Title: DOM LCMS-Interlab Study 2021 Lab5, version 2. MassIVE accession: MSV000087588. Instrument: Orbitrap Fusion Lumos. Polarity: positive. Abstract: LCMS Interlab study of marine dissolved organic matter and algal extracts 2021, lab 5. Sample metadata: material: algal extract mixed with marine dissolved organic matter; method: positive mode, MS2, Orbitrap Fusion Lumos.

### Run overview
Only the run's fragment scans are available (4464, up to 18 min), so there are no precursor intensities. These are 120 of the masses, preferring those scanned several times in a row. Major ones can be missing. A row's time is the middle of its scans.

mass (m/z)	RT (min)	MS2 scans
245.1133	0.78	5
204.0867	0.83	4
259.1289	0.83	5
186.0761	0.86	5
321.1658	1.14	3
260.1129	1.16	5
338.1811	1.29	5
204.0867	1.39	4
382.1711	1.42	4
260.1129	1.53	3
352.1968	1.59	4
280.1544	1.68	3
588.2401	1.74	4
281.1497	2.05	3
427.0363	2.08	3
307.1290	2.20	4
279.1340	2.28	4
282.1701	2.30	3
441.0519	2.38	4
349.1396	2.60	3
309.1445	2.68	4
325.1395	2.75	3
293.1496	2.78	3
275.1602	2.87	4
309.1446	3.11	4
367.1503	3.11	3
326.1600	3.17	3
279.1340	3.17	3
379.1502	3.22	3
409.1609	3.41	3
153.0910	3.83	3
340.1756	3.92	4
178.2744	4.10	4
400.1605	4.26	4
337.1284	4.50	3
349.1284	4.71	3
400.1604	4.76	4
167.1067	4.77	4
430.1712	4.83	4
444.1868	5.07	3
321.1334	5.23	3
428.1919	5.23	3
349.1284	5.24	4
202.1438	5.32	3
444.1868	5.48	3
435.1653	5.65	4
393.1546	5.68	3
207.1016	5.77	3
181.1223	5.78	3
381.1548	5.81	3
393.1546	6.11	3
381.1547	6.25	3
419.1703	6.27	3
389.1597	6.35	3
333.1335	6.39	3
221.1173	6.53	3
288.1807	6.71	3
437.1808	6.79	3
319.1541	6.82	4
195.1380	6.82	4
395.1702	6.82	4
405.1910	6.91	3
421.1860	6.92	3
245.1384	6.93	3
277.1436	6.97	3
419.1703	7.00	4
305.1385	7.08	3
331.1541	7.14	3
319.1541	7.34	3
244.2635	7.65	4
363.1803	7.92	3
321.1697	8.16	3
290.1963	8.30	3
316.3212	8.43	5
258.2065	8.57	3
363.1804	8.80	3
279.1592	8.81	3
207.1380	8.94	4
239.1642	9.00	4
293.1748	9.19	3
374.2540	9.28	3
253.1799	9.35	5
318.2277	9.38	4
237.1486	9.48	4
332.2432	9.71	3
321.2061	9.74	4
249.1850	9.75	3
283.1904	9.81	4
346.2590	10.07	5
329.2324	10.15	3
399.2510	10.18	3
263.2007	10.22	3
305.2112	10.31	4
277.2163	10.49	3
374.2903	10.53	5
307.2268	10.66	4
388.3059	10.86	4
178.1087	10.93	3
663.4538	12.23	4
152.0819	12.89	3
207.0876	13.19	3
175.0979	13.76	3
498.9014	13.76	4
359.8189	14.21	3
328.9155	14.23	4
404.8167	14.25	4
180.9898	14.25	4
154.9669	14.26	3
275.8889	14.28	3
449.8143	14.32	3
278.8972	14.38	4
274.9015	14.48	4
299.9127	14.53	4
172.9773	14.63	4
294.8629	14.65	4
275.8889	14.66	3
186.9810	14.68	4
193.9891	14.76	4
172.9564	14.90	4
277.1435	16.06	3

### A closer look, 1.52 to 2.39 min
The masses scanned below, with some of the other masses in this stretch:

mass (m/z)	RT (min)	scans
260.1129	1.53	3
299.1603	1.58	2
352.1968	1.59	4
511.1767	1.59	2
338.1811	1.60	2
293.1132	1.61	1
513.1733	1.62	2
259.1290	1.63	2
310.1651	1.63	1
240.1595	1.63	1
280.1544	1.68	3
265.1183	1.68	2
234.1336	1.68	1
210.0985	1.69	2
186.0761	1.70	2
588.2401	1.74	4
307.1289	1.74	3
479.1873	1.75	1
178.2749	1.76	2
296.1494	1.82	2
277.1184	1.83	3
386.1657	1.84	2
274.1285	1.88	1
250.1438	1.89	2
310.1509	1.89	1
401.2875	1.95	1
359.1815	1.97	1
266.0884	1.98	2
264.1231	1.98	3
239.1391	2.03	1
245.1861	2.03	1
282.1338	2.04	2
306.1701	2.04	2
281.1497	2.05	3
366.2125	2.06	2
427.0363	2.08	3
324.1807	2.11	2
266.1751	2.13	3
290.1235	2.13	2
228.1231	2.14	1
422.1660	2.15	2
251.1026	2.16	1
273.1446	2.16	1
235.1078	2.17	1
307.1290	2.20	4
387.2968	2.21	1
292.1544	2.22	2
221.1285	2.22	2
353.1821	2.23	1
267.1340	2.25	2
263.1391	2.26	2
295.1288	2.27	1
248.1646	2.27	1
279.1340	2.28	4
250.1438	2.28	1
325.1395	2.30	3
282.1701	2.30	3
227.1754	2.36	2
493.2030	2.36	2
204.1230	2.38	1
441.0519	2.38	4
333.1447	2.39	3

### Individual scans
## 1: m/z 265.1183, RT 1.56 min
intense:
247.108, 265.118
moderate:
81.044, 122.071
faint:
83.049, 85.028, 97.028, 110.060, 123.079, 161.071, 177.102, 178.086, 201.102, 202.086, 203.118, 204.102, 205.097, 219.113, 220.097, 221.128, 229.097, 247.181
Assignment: Ion formula C13H17N2O4+; adduct and structure open. Confidence 1.00.
Annotated peaks:
- m/z 81.044 C4H5N2+ (loss of C9H12O4)
- m/z 85.028 C4H5O2+ (loss of C9H12N2O2)
- m/z 97.028 C5H5O2+ (loss of C8H12N2O2)
- m/z 110.060 C6H8NO+ (loss of C7H9NO3)
- m/z 161.071 C9H9N2O+ (loss of C4H8O3)
- m/z 177.102 C10H13N2O+ (loss of C3H4O3)
- m/z 178.086 C10H12NO2+ (loss of C3H5NO2)
- m/z 201.102 C12H13N2O+ (loss of CH2O2 + H2O)
- m/z 202.086 C12H12NO2+ (loss of CH5NO2)
- m/z 203.118 C12H15N2O+ (loss of CH2O3)
- m/z 204.102 C12H14NO2+ (loss of CH3NO2)
- m/z 205.097 C11H13N2O2+ (loss of C2H4O2)
- m/z 219.113 C12H15N2O2+ (loss of CH2O2)
- m/z 220.097 C12H14NO3+ (loss of CH3NO)
- m/z 221.128 C12H17N2O2+ (loss of CO2)
- m/z 229.097 C13H13N2O2+ (loss of 2 H2O)
- m/z 247.108 C13H15N2O3+ (loss of H2O)
- m/z 265.118 C13H17N2O4+ precursor

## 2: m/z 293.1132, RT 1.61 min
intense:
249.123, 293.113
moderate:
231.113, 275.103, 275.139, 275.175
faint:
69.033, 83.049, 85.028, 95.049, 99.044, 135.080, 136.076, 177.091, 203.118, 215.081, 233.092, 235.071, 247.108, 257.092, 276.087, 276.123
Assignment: Ion formula C14H17N2O5+; adduct and structure open. Confidence 1.00.
Annotated peaks:
- m/z 69.033 C4H5O+
- m/z 83.049 C5H7O+
- m/z 85.028 C4H5O2+
- m/z 95.049 C6H7O+ (loss of C8H10N2O4)
- m/z 99.044 C5H7O2+ (loss of C9H10N2O3)
- m/z 135.080 C9H11O+ (loss of C5H6N2O4)
- m/z 136.076 C8H10NO+ (loss of C6H7NO4)
- m/z 177.091 C11H13O2+ (loss of C3H4N2O3)
- m/z 203.118 C12H15N2O+ (loss of C2H2O4)
- m/z 215.081 C12H11N2O2+ (loss of C2H6O3)
- m/z 231.113 C13H15N2O2+ (loss of CH2O3)
- m/z 233.092 C12H13N2O3+ (loss of C2H4O2)
- m/z 235.071 C11H11N2O4+ (loss of C3H6O)
- m/z 247.108 C13H15N2O3+ (loss of CH2O2)
- m/z 249.123 C13H17N2O3+ (loss of CO2)
- m/z 257.092 C14H13N2O3+ (loss of 2 H2O)
- m/z 275.103 C14H15N2O4+ (loss of H2O)
- m/z 276.087 C14H14NO5+ (loss of NH3)
- m/z 293.113 C14H17N2O5+ precursor

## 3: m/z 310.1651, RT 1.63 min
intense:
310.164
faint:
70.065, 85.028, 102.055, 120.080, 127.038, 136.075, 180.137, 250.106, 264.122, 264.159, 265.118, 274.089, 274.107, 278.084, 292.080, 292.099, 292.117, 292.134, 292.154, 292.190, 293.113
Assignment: Ion formula C16H24NO5+; adduct and structure open. This ion alone may not settle the call. Confidence 0.96.
Annotated peaks:
- m/z 70.065 C4H8N+
- m/z 85.028 C4H5O2+
- m/z 102.055 C4H8NO2+
- m/z 120.080 C8H10N+ (loss of C8H14O5)
- m/z 127.038 C6H7O3+ (loss of C10H17NO2)
- m/z 136.075 C8H10NO+ (loss of C8H14O4)
- m/z 180.137 C11H18NO+ (loss of C5H6O4)
- m/z 250.106 C13H16NO4+ (loss of C3H8O)
- m/z 264.122 C14H18NO4+ (loss of C2H6O)
- m/z 264.159 C15H22NO3+ (loss of CH2O2)
- m/z 292.154 C16H22NO4+ (loss of H2O)
- m/z 310.164 C16H24NO5+ precursor

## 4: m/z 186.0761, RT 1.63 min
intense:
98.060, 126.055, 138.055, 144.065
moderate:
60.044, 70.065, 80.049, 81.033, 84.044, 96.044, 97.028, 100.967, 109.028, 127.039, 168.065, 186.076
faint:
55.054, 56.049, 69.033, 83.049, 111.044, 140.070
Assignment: Ion formula C8H12NO4+; adduct and structure open. Confidence 1.00.
Annotated peaks:
- m/z 55.054 C4H7+ (loss of C4H5NO4)
- m/z 56.049 C3H6N+ (loss of C5H6O4)
- m/z 60.044 C2H6NO+ (loss of C6H6O3)
- m/z 69.033 C4H5O+ (loss of C4H7NO3)
- m/z 70.065 C4H8N+ (loss of C4H4O4)
- m/z 80.049 C5H6N+ (loss of C3H6O4)
- m/z 81.033 C5H5O+ (loss of C3H7NO3)
- m/z 83.049 C5H7O+ (loss of C3H5NO3)
- m/z 84.044 C4H6NO+ (loss of C4H6O3)
- m/z 96.044 C5H6NO+ (loss of C3H6O3)
- m/z 97.028 C5H5O2+ (loss of C3H7NO2)
- m/z 98.060 C5H8NO+ (loss of C3H4O3)
- m/z 109.028 C6H5O2+ (loss of C2H7NO2)
- m/z 111.044 C6H7O2+ (loss of C2H5NO2)
- m/z 126.055 C6H8NO2+ (loss of C2H4O2)
- m/z 127.039 C6H7O3+ (loss of C2H5NO)
- m/z 138.055 C7H8NO2+ (loss of CH4O2)
- m/z 140.070 C7H10NO2+ (loss of CH2O2)
- m/z 144.065 C6H10NO3+ (loss of C2H2O)
- m/z 168.065 C8H10NO3+ (loss of H2O)
- m/z 186.076 C8H12NO4+ precursor

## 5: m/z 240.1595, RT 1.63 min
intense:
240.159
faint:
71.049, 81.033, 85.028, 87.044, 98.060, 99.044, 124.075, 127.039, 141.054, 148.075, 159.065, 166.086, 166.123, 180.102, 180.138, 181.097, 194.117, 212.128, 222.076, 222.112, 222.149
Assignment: Ion formula C13H22NO3+; adduct and structure open. Confidence 0.98.
Annotated peaks:
- m/z 71.049 C4H7O+ (loss of C9H15NO2)
- m/z 81.033 C5H5O+ (loss of C8H17NO2)
- m/z 85.028 C4H5O2+ (loss of C9H17NO)
- m/z 87.044 C4H7O2+ (loss of C9H15NO)
- m/z 98.060 C5H8NO+ (loss of C8H14O2)
- m/z 99.044 C5H7O2+ (loss of C8H15NO)
- m/z 124.075 C7H10NO+ (loss of C6H12O2)
- m/z 127.039 C6H7O3+ (loss of C7H15N)
- m/z 141.054 C7H9O3+ (loss of C6H13N)
- m/z 166.086 C9H12NO2+ (loss of C4H10O)
- m/z 166.123 C10H16NO+ (loss of C3H6O2)
- m/z 180.102 C10H14NO2+ (loss of C3H8O)
- m/z 180.138 C11H18NO+ (loss of C2H4O2)
- m/z 194.117 C11H16NO2+ (loss of C2H6O)
- m/z 212.128 C11H18NO3+ (loss of C2H4)
- m/z 222.149 C13H20NO2+ (loss of H2O)
- m/z 240.159 C13H22NO3+ precursor

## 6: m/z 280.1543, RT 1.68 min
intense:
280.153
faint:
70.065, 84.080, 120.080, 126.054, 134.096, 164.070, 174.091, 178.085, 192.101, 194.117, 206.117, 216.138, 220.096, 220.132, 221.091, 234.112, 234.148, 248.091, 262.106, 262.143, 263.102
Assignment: Ion formula C15H22NO4+; adduct and structure open. Confidence 0.95.
Annotated peaks:
- m/z 70.065 C4H8N+
- m/z 84.080 C5H10N+ (loss of C10H12O4)
- m/z 120.080 C8H10N+ (loss of C7H12O4)
- m/z 126.054 C6H8NO2+ (loss of C9H14O2)
- m/z 134.096 C9H12N+ (loss of C6H10O4)
- m/z 164.070 C9H10NO2+ (loss of C6H12O2)
- m/z 174.091 C11H12NO+ (loss of C4H10O3)
- m/z 178.085 C10H12NO2+ (loss of C5H10O2)
- m/z 192.101 C11H14NO2+ (loss of C4H8O2)
- m/z 194.117 C11H16NO2+ (loss of C4H6O2)
- m/z 206.117 C12H16NO2+ (loss of C3H6O2)
- m/z 216.138 C14H18NO+ (loss of CH2O2 + H2O)
- m/z 220.096 C12H14NO3+ (loss of C3H8O)
- m/z 220.132 C13H18NO2+ (loss of C2H4O2)
- m/z 234.112 C13H16NO3+ (loss of C2H6O)
- m/z 234.148 C14H20NO2+ (loss of CH2O2)
- m/z 262.143 C15H20NO3+ (loss of H2O)
- m/z 280.153 C15H22NO4+ precursor

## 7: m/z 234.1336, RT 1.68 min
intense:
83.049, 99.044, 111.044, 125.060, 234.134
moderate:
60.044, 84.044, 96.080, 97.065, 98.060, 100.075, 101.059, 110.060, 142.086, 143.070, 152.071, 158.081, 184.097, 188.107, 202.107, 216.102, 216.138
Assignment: C10H20NO5+; most likely C10H19NO5 as [M+H]+. No structure assigned. Confidence 0.94. Likely class: Organooxygen compounds.
Annotated peaks:
- m/z 60.044 C2H6NO+ (loss of C8H14O4)
- m/z 83.049 C5H7O+ (loss of C5H13NO4)
- m/z 84.044 C4H6NO+ (loss of C6H14O4)
- m/z 96.080 C6H10N+ (loss of C4H10O5)
- m/z 97.065 C6H9O+ (loss of C4H11NO4)
- m/z 98.060 C5H8NO+ (loss of C5H12O4)
- m/z 99.044 C5H7O2+ (loss of C5H13NO3)
- m/z 100.075 C5H10NO+ (loss of C5H10O4)
- m/z 101.059 C5H9O2+ (loss of C5H11NO3)
- m/z 110.060 C6H8NO+
- m/z 111.044 C6H7O2+
- m/z 125.060 C7H9O2+
- m/z 142.086 C7H12NO2+ (loss of C3H8O3)
- m/z 143.070 C7H11O3+ (loss of C3H9NO2)
- m/z 152.071 C8H10NO2+
- m/z 158.081 C7H12NO3+ (loss of C3H8O2)
- m/z 184.097 C9H14NO3+
- m/z 202.107 C9H16NO4+ (loss of CH4O)
- m/z 234.134 C10H20NO5+ precursor

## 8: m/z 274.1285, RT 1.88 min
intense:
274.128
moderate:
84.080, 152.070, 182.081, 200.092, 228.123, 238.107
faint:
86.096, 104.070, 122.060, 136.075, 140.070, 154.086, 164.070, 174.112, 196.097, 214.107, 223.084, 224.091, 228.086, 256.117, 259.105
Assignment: C12H20NO6+; most likely C12H19NO6 as [M+H]+. No structure assigned. Confidence 0.91.
Candidates for C12H19NO6 [M+H]+, with the chance of each:
- Mycosporine-GABA, COC1=C(NCCCC(=O)O)CC(O)(CO)CC1=O: 0.37
- none of these: 0.63
Annotated peaks:
- m/z 84.080 C5H10N+ (loss of C7H10O6)
- m/z 86.096 C5H12N+ (loss of C7H8O6)
- m/z 104.070 C4H10NO2+ (loss of C8H10O4)
- m/z 122.060 C7H8NO+ (loss of C5H12O5)
- m/z 136.075 C8H10NO+ (loss of C4H10O5)
- m/z 140.070 C7H10NO2+ (loss of C5H10O4)
- m/z 152.070 C8H10NO2+ (loss of C4H10O4)
- m/z 154.086 C8H12NO2+ (loss of C4H8O4)
- m/z 164.070 C9H10NO2+
- m/z 174.112 C8H16NO3+ (loss of C4H4O3)
- m/z 182.081 C9H12NO3+ (loss of C3H8O3)
- m/z 196.097 C10H14NO3+ (loss of C2H6O3)
- m/z 200.092 C9H14NO4+ (loss of C3H6O2)
- m/z 214.107 C10H16NO4+ (loss of C2H4O2)
- m/z 223.084 C11H13NO4+•
- m/z 224.091 C11H14NO4+
- m/z 228.086 C10H14NO5+ (loss of C2H6O)
- m/z 228.123 C11H18NO4+ (loss of CH2O2)
- m/z 238.107 C12H16NO4+ (loss of 2 H2O)
- m/z 256.117 C12H18NO5+ (loss of H2O)
- m/z 259.105 C11H17NO6+•
- m/z 274.128 C12H20NO6+ precursor

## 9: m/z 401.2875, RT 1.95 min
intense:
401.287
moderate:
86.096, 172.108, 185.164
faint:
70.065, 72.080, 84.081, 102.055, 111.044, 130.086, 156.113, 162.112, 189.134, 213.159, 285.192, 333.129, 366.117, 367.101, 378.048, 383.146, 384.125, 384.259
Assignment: C18H37N6O4+; most likely C18H36N6O4 as [M+H]+. No structure assigned. Confidence 0.98.
Annotated peaks:
- m/z 70.065 C4H8N+
- m/z 72.080 C4H10N+
- m/z 84.081 C5H10N+
- m/z 86.096 C5H12N+
- m/z 102.055 C4H8NO2+
- m/z 111.044 C6H7O2+
- m/z 130.086 C6H12NO2+
- m/z 156.113 C7H14N3O+
- m/z 162.112 C7H16NO3+
- m/z 172.108 C7H14N3O2+
- m/z 185.164 C10H21N2O+
- m/z 189.134 C7H17N4O2+
- m/z 213.159 C11H21N2O2+ (loss of C7H16N4O2)
- m/z 285.192 C13H25N4O3+ (loss of C5H12N2O)
- m/z 384.259 C18H34N5O4+ (loss of NH3)
- m/z 401.287 C18H37N6O4+ precursor

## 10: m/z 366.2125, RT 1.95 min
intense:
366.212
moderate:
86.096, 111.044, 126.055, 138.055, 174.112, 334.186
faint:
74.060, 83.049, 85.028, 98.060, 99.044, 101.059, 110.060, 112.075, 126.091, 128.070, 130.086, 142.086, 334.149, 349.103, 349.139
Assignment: C16H32NO8+; most likely C16H31NO8 as [M+H]+. No structure assigned. Confidence 0.95.
Annotated peaks:
- m/z 74.060 C3H8NO+
- m/z 83.049 C5H7O+
- m/z 85.028 C4H5O2+
- m/z 86.096 C5H12N+
- m/z 98.060 C5H8NO+
- m/z 99.044 C5H7O2+
- m/z 101.059 C5H9O2+
- m/z 110.060 C6H8NO+
- m/z 111.044 C6H7O2+
- m/z 112.075 C6H10NO+
- m/z 126.055 C6H8NO2+
- m/z 126.091 C7H12NO+
- m/z 128.070 C6H10NO2+
- m/z 130.086 C6H12NO2+
- m/z 138.055 C7H8NO2+
- m/z 142.086 C7H12NO2+
- m/z 174.112 C8H16NO3+ (loss of C8H16O5)
- m/z 334.186 C15H28NO7+ (loss of CH4O)
- m/z 366.212 C16H32NO8+ precursor

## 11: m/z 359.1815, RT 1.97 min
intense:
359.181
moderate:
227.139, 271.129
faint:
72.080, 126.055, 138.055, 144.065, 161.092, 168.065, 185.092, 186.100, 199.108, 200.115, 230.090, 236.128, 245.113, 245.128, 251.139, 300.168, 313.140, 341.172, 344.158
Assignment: C16H27N2O7+; most likely C16H26N2O7 as [M+H]+. No structure assigned. Confidence 0.73.
Annotated peaks:
- m/z 72.080 C4H10N+
- m/z 126.055 C6H8NO2+
- m/z 138.055 C7H8NO2+
- m/z 144.065 C6H10NO3+
- m/z 161.092 C6H13N2O3+ (loss of C10H14O4)
- m/z 168.065 C8H10NO3+ (loss of C8H17NO4)
- m/z 185.092 C8H13N2O3+ (loss of C8H14O4)
- m/z 199.108 C9H15N2O3+ (loss of C7H12O4)
- m/z 227.139 C11H19N2O3+ (loss of C5H8O4)
- m/z 236.128 C13H18NO3+ (loss of C3H9NO4)
- m/z 245.113 C10H17N2O5+ (loss of C6H10O2)
- m/z 245.128 C14H17N2O2+
- m/z 251.139 C13H19N2O3+ (loss of C3H8O4)
- m/z 271.129 C12H19N2O5+ (loss of C4H8O2)
- m/z 300.168 C14H24N2O5+•
- m/z 313.140 C14H21N2O6+ (loss of C2H6O)
- m/z 344.158 C15H24N2O7+•
- m/z 359.181 C16H27N2O7+ precursor

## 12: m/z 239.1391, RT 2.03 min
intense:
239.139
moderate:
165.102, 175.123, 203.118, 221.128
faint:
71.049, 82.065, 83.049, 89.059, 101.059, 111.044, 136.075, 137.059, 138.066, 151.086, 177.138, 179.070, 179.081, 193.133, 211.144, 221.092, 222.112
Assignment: C12H19N2O3+; most likely C12H18N2O3 as [M+H]+. No structure assigned. Confidence 0.83.
Annotated peaks:
- m/z 71.049 C4H7O+ (loss of C8H12N2O2)
- m/z 82.065 C5H8N+ (loss of C7H11NO3)
- m/z 83.049 C5H7O+ (loss of C7H12N2O2)
- m/z 101.059 C5H9O2+ (loss of C7H10N2O)
- m/z 111.044 C6H7O2+ (loss of C6H12N2O)
- m/z 136.075 C8H10NO+ (loss of C4H9NO2)
- m/z 137.059 C8H9O2+ (loss of C4H10N2O)
- m/z 151.086 C8H11N2O+ (loss of C4H8O2)
- m/z 165.102 C9H13N2O+ (loss of C3H6O2)
- m/z 175.123 C11H15N2+ (loss of CH2O2 + H2O)
- m/z 177.138 C11H17N2+ (loss of CH2O3)
- m/z 179.070 C10H11O3+ (loss of C2H8N2)
- m/z 179.081 C9H11N2O2+ (loss of C3H8O)
- m/z 193.133 C11H17N2O+ (loss of CH2O2)
- m/z 203.118 C12H15N2O+ (loss of 2 H2O)
- m/z 211.144 C11H19N2O2+ (loss of CO)
- m/z 221.128 C12H17N2O2+ (loss of H2O)
- m/z 222.112 C12H16NO3+ (loss of NH3)
- m/z 239.139 C12H19N2O3+ precursor

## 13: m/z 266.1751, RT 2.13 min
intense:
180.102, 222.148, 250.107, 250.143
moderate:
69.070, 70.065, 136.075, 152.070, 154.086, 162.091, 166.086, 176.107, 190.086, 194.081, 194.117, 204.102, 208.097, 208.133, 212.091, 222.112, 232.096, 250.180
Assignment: Tentative composition C15H24NO3+. Confidence 0.86.
Annotated peaks:
- m/z 69.070 C5H9+ (loss of C10H15NO3)
- m/z 70.065 C4H8N+ (loss of C11H16O3)
- m/z 136.075 C8H10NO+ (loss of C7H14O2)
- m/z 152.070 C8H10NO2+ (loss of C7H14O)
- m/z 154.086 C8H12NO2+ (loss of C7H12O)
- m/z 162.091 C10H12NO+ (loss of C5H12O2)
- m/z 166.086 C9H12NO2+ (loss of C6H12O)
- m/z 176.107 C11H14NO+ (loss of C4H10O2)
- m/z 180.102 C10H14NO2+ (loss of C5H10O)
- m/z 194.081 C10H12NO3+ (loss of C5H12)
- m/z 194.117 C11H16NO2+ (loss of C4H8O)
- m/z 204.102 C12H14NO2+
- m/z 208.097 C11H14NO3+ (loss of C4H10)
- m/z 208.133 C12H18NO2+ (loss of C3H6O)
- m/z 222.112 C12H16NO3+ (loss of C3H8)
- m/z 222.148 C13H20NO2+ (loss of C2H4O)
- m/z 250.143 C14H20NO3+ (loss of CH4)

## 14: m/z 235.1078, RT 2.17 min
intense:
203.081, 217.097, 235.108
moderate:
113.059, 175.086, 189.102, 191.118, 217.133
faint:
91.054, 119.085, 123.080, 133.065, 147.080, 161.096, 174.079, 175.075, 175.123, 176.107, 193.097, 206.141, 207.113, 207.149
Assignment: C12H15N2O3+; most likely C12H14N2O3 as [M+H]+. No structure assigned. Confidence 0.83.
Annotated peaks:
- m/z 91.054 C7H7+ (loss of C5H8N2O3)
- m/z 113.059 C6H9O2+ (loss of C6H6N2O)
- m/z 119.085 C9H11+ (loss of C3H4N2O3)
- m/z 123.080 C8H11O+ (loss of C4H4N2O2)
- m/z 133.065 C9H9O+ (loss of C3H6N2O2)
- m/z 147.080 C10H11O+ (loss of C2H4N2O2)
- m/z 161.096 C11H13O+ (loss of CH2N2O2)
- m/z 175.075 C11H11O2+ (loss of CH4N2O)
- m/z 175.086 C10H11N2O+ (loss of C2H4O2)
- m/z 176.107 C11H14NO+ (loss of CHNO2)
- m/z 189.102 C11H13N2O+ (loss of CH2O2)
- m/z 191.118 C11H15N2O+ (loss of CO2)
- m/z 193.097 C10H13N2O2+ (loss of C2H2O)
- m/z 203.081 C11H11N2O2+ (loss of CH4O)
- m/z 207.113 C11H15N2O2+ (loss of CO)
- m/z 217.097 C12H13N2O2+ (loss of H2O)
- m/z 235.108 C12H15N2O3+ precursor

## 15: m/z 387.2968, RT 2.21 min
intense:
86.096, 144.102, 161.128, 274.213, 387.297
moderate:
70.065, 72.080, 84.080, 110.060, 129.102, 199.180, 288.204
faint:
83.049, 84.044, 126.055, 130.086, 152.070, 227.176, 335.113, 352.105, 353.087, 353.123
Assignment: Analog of isoleucylisoleucyllysine (CCC(C)C(N)C(=O)NC(C(=O)NC(CCCCN)C(=O)O)C(C)CC); mass difference +14.0157, +CH2. (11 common, 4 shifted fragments) So [M+H]+ of C19H38N4O4. Treat the relationship as a lead only.
Annotated peaks:
- m/z 70.065 C4H8N+
- m/z 72.080 C4H10N+
- m/z 84.044 C4H6NO+
- m/z 84.080 C5H10N+
- m/z 86.096 C5H12N+
- m/z 129.102 C6H13N2O+
- m/z 130.086 C6H12NO2+
- m/z 144.102 C7H14NO2+
- m/z 161.128 C7H17N2O2+
- m/z 199.180 C11H23N2O+ (loss of C8H16N2O3)
- m/z 227.176 C12H23N2O2+ (loss of C7H16N2O2)
- m/z 274.213 C13H28N3O3+ (loss of C6H11NO)
- m/z 387.297 C19H39N4O4+ precursor

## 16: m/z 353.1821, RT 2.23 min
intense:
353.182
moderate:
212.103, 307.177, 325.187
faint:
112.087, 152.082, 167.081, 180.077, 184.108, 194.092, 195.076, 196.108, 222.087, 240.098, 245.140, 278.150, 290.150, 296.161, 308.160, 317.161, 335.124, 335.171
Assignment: Ion formula C16H25N4O5+; adduct and structure open. Confidence 1.00.
Annotated peaks:
- m/z 167.081 C8H11N2O2+ (loss of C8H14N2O3)
- m/z 184.108 C8H14N3O2+ (loss of C8H11NO3)
- m/z 195.076 C9H11N2O3+ (loss of C7H14N2O2)
- m/z 212.103 C9H14N3O3+ (loss of C7H11NO2)
- m/z 240.098 C10H14N3O4+ (loss of C6H11NO)
- m/z 278.150 C14H20N3O3+ (loss of C2H5NO2)
- m/z 290.150 C15H20N3O3+ (loss of CH5NO2)
- m/z 296.161 C14H22N3O4+ (loss of C2H3NO)
- m/z 307.177 C15H23N4O3+ (loss of CH2O2)
- m/z 308.160 C15H22N3O4+ (loss of CH3NO)
- m/z 325.187 C15H25N4O4+ (loss of CO)
- m/z 335.171 C16H23N4O4+ (loss of H2O)
- m/z 353.182 C16H25N4O5+ precursor

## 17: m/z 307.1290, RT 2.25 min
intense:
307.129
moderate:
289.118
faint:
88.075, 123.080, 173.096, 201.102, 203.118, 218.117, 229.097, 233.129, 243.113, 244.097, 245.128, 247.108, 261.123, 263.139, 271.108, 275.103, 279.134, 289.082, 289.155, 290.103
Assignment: Tentative composition C15H19N2O5+. Confidence 0.85.
Annotated peaks:
- m/z 88.075 C4H10NO+
- m/z 123.080 C8H11O+ (loss of C7H8N2O4)
- m/z 173.096 C12H13O+ (loss of C3H6N2O4)
- m/z 201.102 C12H13N2O+ (loss of C3H6O4)
- m/z 203.118 C12H15N2O+ (loss of C3H4O4)
- m/z 218.117 C13H16NO2+ (loss of C2H3NO3)
- m/z 229.097 C13H13N2O2+ (loss of C2H6O3)
- m/z 233.129 C13H17N2O2+ (loss of C2H2O3)
- m/z 243.113 C14H15N2O2+ (loss of CH2O2 + H2O)
- m/z 244.097 C14H14NO3+ (loss of CH5NO2)
- m/z 245.128 C14H17N2O2+ (loss of CH2O3)
- m/z 247.108 C13H15N2O3+ (loss of C2H4O2)
- m/z 261.123 C14H17N2O3+ (loss of CH2O2)
- m/z 263.139 C14H19N2O3+ (loss of CO2)
- m/z 271.108 C15H15N2O3+ (loss of 2 H2O)
- m/z 275.103 C14H15N2O4+ (loss of CH4O)
- m/z 279.134 C14H19N2O4+ (loss of CO)
- m/z 289.118 C15H17N2O4+ (loss of H2O)
- m/z 290.103 C15H16NO5+ (loss of NH3)
- m/z 307.129 C15H19N2O5+ precursor

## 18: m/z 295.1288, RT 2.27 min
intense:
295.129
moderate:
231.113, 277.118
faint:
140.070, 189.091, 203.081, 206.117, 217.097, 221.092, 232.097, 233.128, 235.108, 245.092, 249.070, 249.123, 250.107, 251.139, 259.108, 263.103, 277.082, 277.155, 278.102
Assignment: Ion formula C14H19N2O5+; adduct and structure open. Confidence 1.00.
Annotated peaks:
- m/z 140.070 C7H10NO2+ (loss of C7H9NO3)
- m/z 189.091 C12H13O2+ (loss of C2H6N2O3)
- m/z 203.081 C11H11N2O2+ (loss of C3H8O3)
- m/z 206.117 C12H16NO2+ (loss of C2H3NO3)
- m/z 217.097 C12H13N2O2+ (loss of C2H6O3)
- m/z 221.092 C11H13N2O3+ (loss of C3H6O2)
- m/z 231.113 C13H15N2O2+ (loss of CH2O2 + H2O)
- m/z 232.097 C13H14NO3+ (loss of CH5NO2)
- m/z 233.128 C13H17N2O2+ (loss of CH2O3)
- m/z 235.108 C12H15N2O3+ (loss of C2H4O2)
- m/z 245.092 C13H13N2O3+
- m/z 249.123 C13H17N2O3+ (loss of CH2O2)
- m/z 250.107 C13H16NO4+ (loss of CH3NO)
- m/z 251.139 C13H19N2O3+ (loss of CO2)
- m/z 259.108 C14H15N2O3+ (loss of 2 H2O)
- m/z 263.103 C13H15N2O4+ (loss of CH4O)
- m/z 277.118 C14H17N2O4+ (loss of H2O)
- m/z 278.102 C14H16NO5+ (loss of NH3)
- m/z 295.129 C14H19N2O5+ precursor

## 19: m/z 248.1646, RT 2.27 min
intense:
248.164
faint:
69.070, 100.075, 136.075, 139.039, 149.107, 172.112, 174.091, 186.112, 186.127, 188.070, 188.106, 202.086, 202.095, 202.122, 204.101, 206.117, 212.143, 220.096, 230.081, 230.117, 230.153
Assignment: Ion formula C15H22NO2+; adduct and structure open. Confidence 0.99.
Annotated peaks:
- m/z 69.070 C5H9+ (loss of C10H13NO2)
- m/z 100.075 C5H10NO+ (loss of C10H12O)
- m/z 136.075 C8H10NO+ (loss of C7H12O)
- m/z 172.112 C12H14N+ (loss of C3H8O2)
- m/z 174.091 C11H12NO+ (loss of C4H10O)
- m/z 186.127 C13H16N+ (loss of C2H6O2)
- m/z 188.106 C12H14NO+ (loss of C3H8O)
- m/z 202.122 C13H16NO+ (loss of C2H6O)
- m/z 204.101 C12H14NO2+ (loss of C3H8)
- m/z 206.117 C12H16NO2+ (loss of C3H6)
- m/z 212.143 C15H18N+ (loss of 2 H2O)
- m/z 230.153 C15H20NO+ (loss of H2O)
- m/z 248.164 C15H22NO2+ precursor

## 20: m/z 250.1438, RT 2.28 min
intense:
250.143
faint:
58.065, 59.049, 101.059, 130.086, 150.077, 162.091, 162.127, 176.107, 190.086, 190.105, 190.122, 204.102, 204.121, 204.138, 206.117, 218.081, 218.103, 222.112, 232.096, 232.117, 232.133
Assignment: Ion formula C14H20NO3+; adduct and structure open. Confidence 0.99.
Annotated peaks:
- m/z 58.065 C3H8N+ (loss of C11H12O3)
- m/z 59.049 C3H7O+ (loss of C11H13NO2)
- m/z 101.059 C5H9O2+ (loss of C9H11NO)
- m/z 130.086 C6H12NO2+ (loss of C8H8O)
- m/z 162.091 C10H12NO+ (loss of C4H8O2)
- m/z 162.127 C11H16N+ (loss of C3H4O3)
- m/z 176.107 C11H14NO+ (loss of C3H6O2)
- m/z 190.086 C11H12NO2+ (loss of C3H8O)
- m/z 190.122 C12H16NO+ (loss of C2H4O2)
- m/z 204.102 C12H14NO2+ (loss of C2H6O)
- m/z 204.138 C13H18NO+ (loss of CH2O2)
- m/z 206.117 C12H16NO2+ (loss of C2H4O)
- m/z 222.112 C12H16NO3+ (loss of C2H4)
- m/z 232.133 C14H18NO2+ (loss of H2O)
- m/z 250.143 C14H20NO3+ precursor

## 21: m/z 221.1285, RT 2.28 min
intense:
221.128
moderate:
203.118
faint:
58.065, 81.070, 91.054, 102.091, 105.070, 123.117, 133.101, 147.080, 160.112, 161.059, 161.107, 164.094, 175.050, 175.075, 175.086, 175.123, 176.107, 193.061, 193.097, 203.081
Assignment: Ion formula C12H17N2O2+; adduct and structure open. Confidence 0.99.
Annotated peaks:
- m/z 58.065 C3H8N+ (loss of C9H9NO2)
- m/z 81.070 C6H9+ (loss of C6H8N2O2)
- m/z 91.054 C7H7+ (loss of C5H10N2O2)
- m/z 102.091 C5H12NO+ (loss of C7H5NO)
- m/z 105.070 C8H9+ (loss of C4H8N2O2)
- m/z 123.117 C9H15+ (loss of C3H2N2O2)
- m/z 133.101 C10H13+ (loss of C2H4N2O2)
- m/z 147.080 C10H11O+ (loss of C2H6N2O)
- m/z 160.112 C11H14N+ (loss of CH3NO2)
- m/z 161.059 C10H9O2+ (loss of C2H8N2)
- m/z 161.107 C10H13N2+ (loss of C2H4O2)
- m/z 164.094 C9H12N2O+•
- m/z 175.075 C11H11O2+ (loss of CH6N2)
- m/z 175.086 C10H11N2O+ (loss of C2H6O)
- m/z 175.123 C11H15N2+ (loss of CH2O2)
- m/z 176.107 C11H14NO+ (loss of CH3NO)
- m/z 193.097 C10H13N2O2+ (loss of C2H4)
- m/z 203.118 C12H15N2O+ (loss of H2O)
- m/z 221.128 C12H17N2O2+ precursor

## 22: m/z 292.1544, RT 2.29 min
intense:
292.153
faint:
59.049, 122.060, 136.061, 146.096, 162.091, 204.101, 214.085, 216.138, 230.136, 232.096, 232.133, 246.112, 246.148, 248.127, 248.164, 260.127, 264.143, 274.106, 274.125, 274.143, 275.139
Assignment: Ion formula C16H22NO4+; adduct and structure open. Confidence 1.00.
Annotated peaks:
- m/z 59.049 C3H7O+
- m/z 122.060 C7H8NO+ (loss of C9H14O3)
- m/z 146.096 C10H12N+ (loss of C6H10O4)
- m/z 162.091 C10H12NO+ (loss of C6H10O3)
- m/z 204.101 C12H14NO2+ (loss of C4H8O2)
- m/z 214.085 C13H12NO2+
- m/z 216.138 C14H18NO+ (loss of C2H4O3)
- m/z 232.096 C13H14NO3+ (loss of C3H8O)
- m/z 232.133 C14H18NO2+ (loss of C2H4O2)
- m/z 246.112 C14H16NO3+ (loss of C2H6O)
- m/z 246.148 C15H20NO2+ (loss of CH2O2)
- m/z 248.127 C14H18NO3+ (loss of C2H4O)
- m/z 248.164 C15H22NO2+ (loss of CO2)
- m/z 260.127 C15H18NO3+ (loss of CH4O)
- m/z 274.143 C16H20NO3+ (loss of H2O)
- m/z 292.153 C16H22NO4+ precursor

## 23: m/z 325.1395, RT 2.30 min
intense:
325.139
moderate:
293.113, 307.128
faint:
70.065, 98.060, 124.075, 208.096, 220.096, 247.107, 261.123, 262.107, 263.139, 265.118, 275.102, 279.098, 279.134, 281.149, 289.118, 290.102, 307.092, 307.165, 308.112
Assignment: C15H21N2O6+; most likely C15H20N2O6 as [M+H]+. No structure assigned. Confidence 0.77.
Annotated peaks:
- m/z 70.065 C4H8N+
- m/z 98.060 C5H8NO+
- m/z 124.075 C7H10NO+
- m/z 208.096 C11H14NO3+ (loss of C4H7NO3)
- m/z 220.096 C12H14NO3+ (loss of C3H7NO3)
- m/z 247.107 C13H15N2O3+ (loss of C2H6O3)
- m/z 261.123 C14H17N2O3+ (loss of CH2O2 + H2O)
- m/z 262.107 C14H16NO4+ (loss of CH5NO2)
- m/z 263.139 C14H19N2O3+ (loss of CH2O3)
- m/z 265.118 C13H17N2O4+ (loss of C2H4O2)
- m/z 275.102 C14H15N2O4+
- m/z 279.098 C13H15N2O5+ (loss of C2H6O)
- m/z 279.134 C14H19N2O4+ (loss of CH2O2)
- m/z 281.149 C14H21N2O4+ (loss of CO2)
- m/z 289.118 C15H17N2O4+ (loss of 2 H2O)
- m/z 290.102 C15H16NO5+ (loss of H2O + NH3)
- m/z 293.113 C14H17N2O5+ (loss of CH4O)
- m/z 307.128 C15H19N2O5+ (loss of H2O)
- m/z 308.112 C15H18NO6+ (loss of NH3)
- m/z 325.139 C15H21N2O6+ precursor

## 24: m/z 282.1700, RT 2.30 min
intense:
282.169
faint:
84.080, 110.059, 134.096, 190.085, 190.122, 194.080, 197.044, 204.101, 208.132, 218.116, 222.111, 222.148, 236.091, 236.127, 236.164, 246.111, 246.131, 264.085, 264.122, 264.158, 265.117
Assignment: Ion formula C15H24NO4+; adduct and structure open. Confidence 0.98.
Annotated peaks:
- m/z 84.080 C5H10N+ (loss of C10H14O4)
- m/z 110.059 C6H8NO+ (loss of C9H16O3)
- m/z 134.096 C9H12N+ (loss of C6H12O4)
- m/z 190.122 C12H16NO+ (loss of C3H8O3)
- m/z 194.080 C10H12NO3+ (loss of C5H12O)
- m/z 204.101 C12H14NO2+
- m/z 208.132 C12H18NO2+ (loss of C3H6O2)
- m/z 218.116 C13H16NO2+
- m/z 222.111 C12H16NO3+ (loss of C3H8O)
- m/z 222.148 C13H20NO2+ (loss of C2H4O2)
- m/z 236.127 C13H18NO3+ (loss of C2H6O)
- m/z 236.164 C14H22NO2+ (loss of CH2O2)
- m/z 264.158 C15H22NO3+ (loss of H2O)
- m/z 282.169 C15H24NO4+ precursor

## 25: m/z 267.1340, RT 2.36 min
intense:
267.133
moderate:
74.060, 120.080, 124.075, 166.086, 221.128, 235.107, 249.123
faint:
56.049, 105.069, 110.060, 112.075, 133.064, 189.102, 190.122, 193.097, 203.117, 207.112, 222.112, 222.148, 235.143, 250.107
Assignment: Ion formula C13H19N2O4+; adduct and structure open. Confidence 1.00.
Annotated peaks:
- m/z 56.049 C3H6N+
- m/z 74.060 C3H8NO+ (loss of C10H11NO3)
- m/z 105.069 C8H9+ (loss of C5H10N2O4)
- m/z 110.060 C6H8NO+ (loss of C7H11NO3)
- m/z 112.075 C6H10NO+ (loss of C7H9NO3)
- m/z 120.080 C8H10N+ (loss of C5H9NO4)
- m/z 124.075 C7H10NO+ (loss of C6H9NO3)
- m/z 133.064 C9H9O+ (loss of C4H10N2O3)
- m/z 166.086 C9H12NO2+ (loss of C4H7NO2)
- m/z 189.102 C11H13N2O+ (loss of C2H6O3)
- m/z 190.122 C12H16NO+ (loss of CH3NO3)
- m/z 193.097 C10H13N2O2+ (loss of C3H6O2)
- m/z 203.117 C12H15N2O+ (loss of CH2O2 + H2O)
- m/z 207.112 C11H15N2O2+ (loss of C2H4O2)
- m/z 221.128 C12H17N2O2+ (loss of CH2O2)
- m/z 222.112 C12H16NO3+ (loss of CH3NO)
- m/z 235.107 C12H15N2O3+ (loss of CH4O)
- m/z 249.123 C13H17N2O3+ (loss of H2O)
- m/z 250.107 C13H16NO4+ (loss of NH3)
- m/z 267.133 C13H19N2O4+ precursor

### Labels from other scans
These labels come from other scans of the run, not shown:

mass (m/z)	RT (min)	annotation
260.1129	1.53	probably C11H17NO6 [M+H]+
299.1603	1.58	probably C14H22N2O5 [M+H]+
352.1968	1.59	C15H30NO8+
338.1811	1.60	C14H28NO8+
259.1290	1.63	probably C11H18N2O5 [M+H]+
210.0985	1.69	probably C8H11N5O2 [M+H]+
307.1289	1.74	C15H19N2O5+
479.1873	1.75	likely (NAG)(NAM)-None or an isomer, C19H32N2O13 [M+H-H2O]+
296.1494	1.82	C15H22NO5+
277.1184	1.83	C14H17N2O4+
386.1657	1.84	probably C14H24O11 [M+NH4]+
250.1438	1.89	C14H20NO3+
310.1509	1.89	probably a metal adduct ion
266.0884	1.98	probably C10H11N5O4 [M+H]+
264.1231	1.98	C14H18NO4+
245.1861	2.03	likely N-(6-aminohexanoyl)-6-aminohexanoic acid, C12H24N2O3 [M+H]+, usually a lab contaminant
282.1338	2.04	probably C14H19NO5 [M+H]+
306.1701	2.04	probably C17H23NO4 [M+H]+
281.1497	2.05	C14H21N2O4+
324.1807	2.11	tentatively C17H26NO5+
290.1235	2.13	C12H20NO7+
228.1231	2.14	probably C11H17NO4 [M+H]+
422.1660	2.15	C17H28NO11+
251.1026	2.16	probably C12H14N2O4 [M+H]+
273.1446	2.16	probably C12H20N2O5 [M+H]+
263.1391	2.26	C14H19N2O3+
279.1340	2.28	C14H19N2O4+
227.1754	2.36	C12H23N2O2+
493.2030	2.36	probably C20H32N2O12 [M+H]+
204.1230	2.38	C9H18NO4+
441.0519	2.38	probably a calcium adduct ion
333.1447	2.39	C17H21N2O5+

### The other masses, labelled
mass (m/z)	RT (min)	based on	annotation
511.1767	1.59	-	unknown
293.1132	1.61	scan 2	C14H17N2O5+
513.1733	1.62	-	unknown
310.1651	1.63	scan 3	probably C16H24NO5+
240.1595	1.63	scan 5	C13H22NO3+
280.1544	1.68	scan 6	C15H22NO4+
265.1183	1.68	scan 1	C13H17N2O4+
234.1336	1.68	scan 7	probably C10H19NO5 [M+H]+
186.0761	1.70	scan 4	C8H12NO4+
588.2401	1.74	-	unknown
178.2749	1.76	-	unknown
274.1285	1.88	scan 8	probably C12H19NO6 [M+H]+
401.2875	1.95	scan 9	probably C18H36N6O4 [M+H]+
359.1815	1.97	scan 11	probably C16H26N2O7 [M+H]+
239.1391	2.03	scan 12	probably C12H18N2O3 [M+H]+
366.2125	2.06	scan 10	probably C16H31NO8 [M+H]+
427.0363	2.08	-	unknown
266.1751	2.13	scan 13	tentatively C15H24NO3+
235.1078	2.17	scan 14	probably C12H14N2O3 [M+H]+
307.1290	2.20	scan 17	tentatively C15H19N2O5+
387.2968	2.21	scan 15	probably C19H38N4O4 [M+H]+
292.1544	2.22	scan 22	C16H22NO4+
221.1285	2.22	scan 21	C12H17N2O2+
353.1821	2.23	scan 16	C16H25N4O5+
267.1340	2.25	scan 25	C13H19N2O4+
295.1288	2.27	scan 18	C14H19N2O5+
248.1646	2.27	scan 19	C15H22NO2+
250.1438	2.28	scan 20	C14H20NO3+
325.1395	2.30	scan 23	probably C15H20N2O6 [M+H]+
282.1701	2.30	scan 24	C15H24NO4+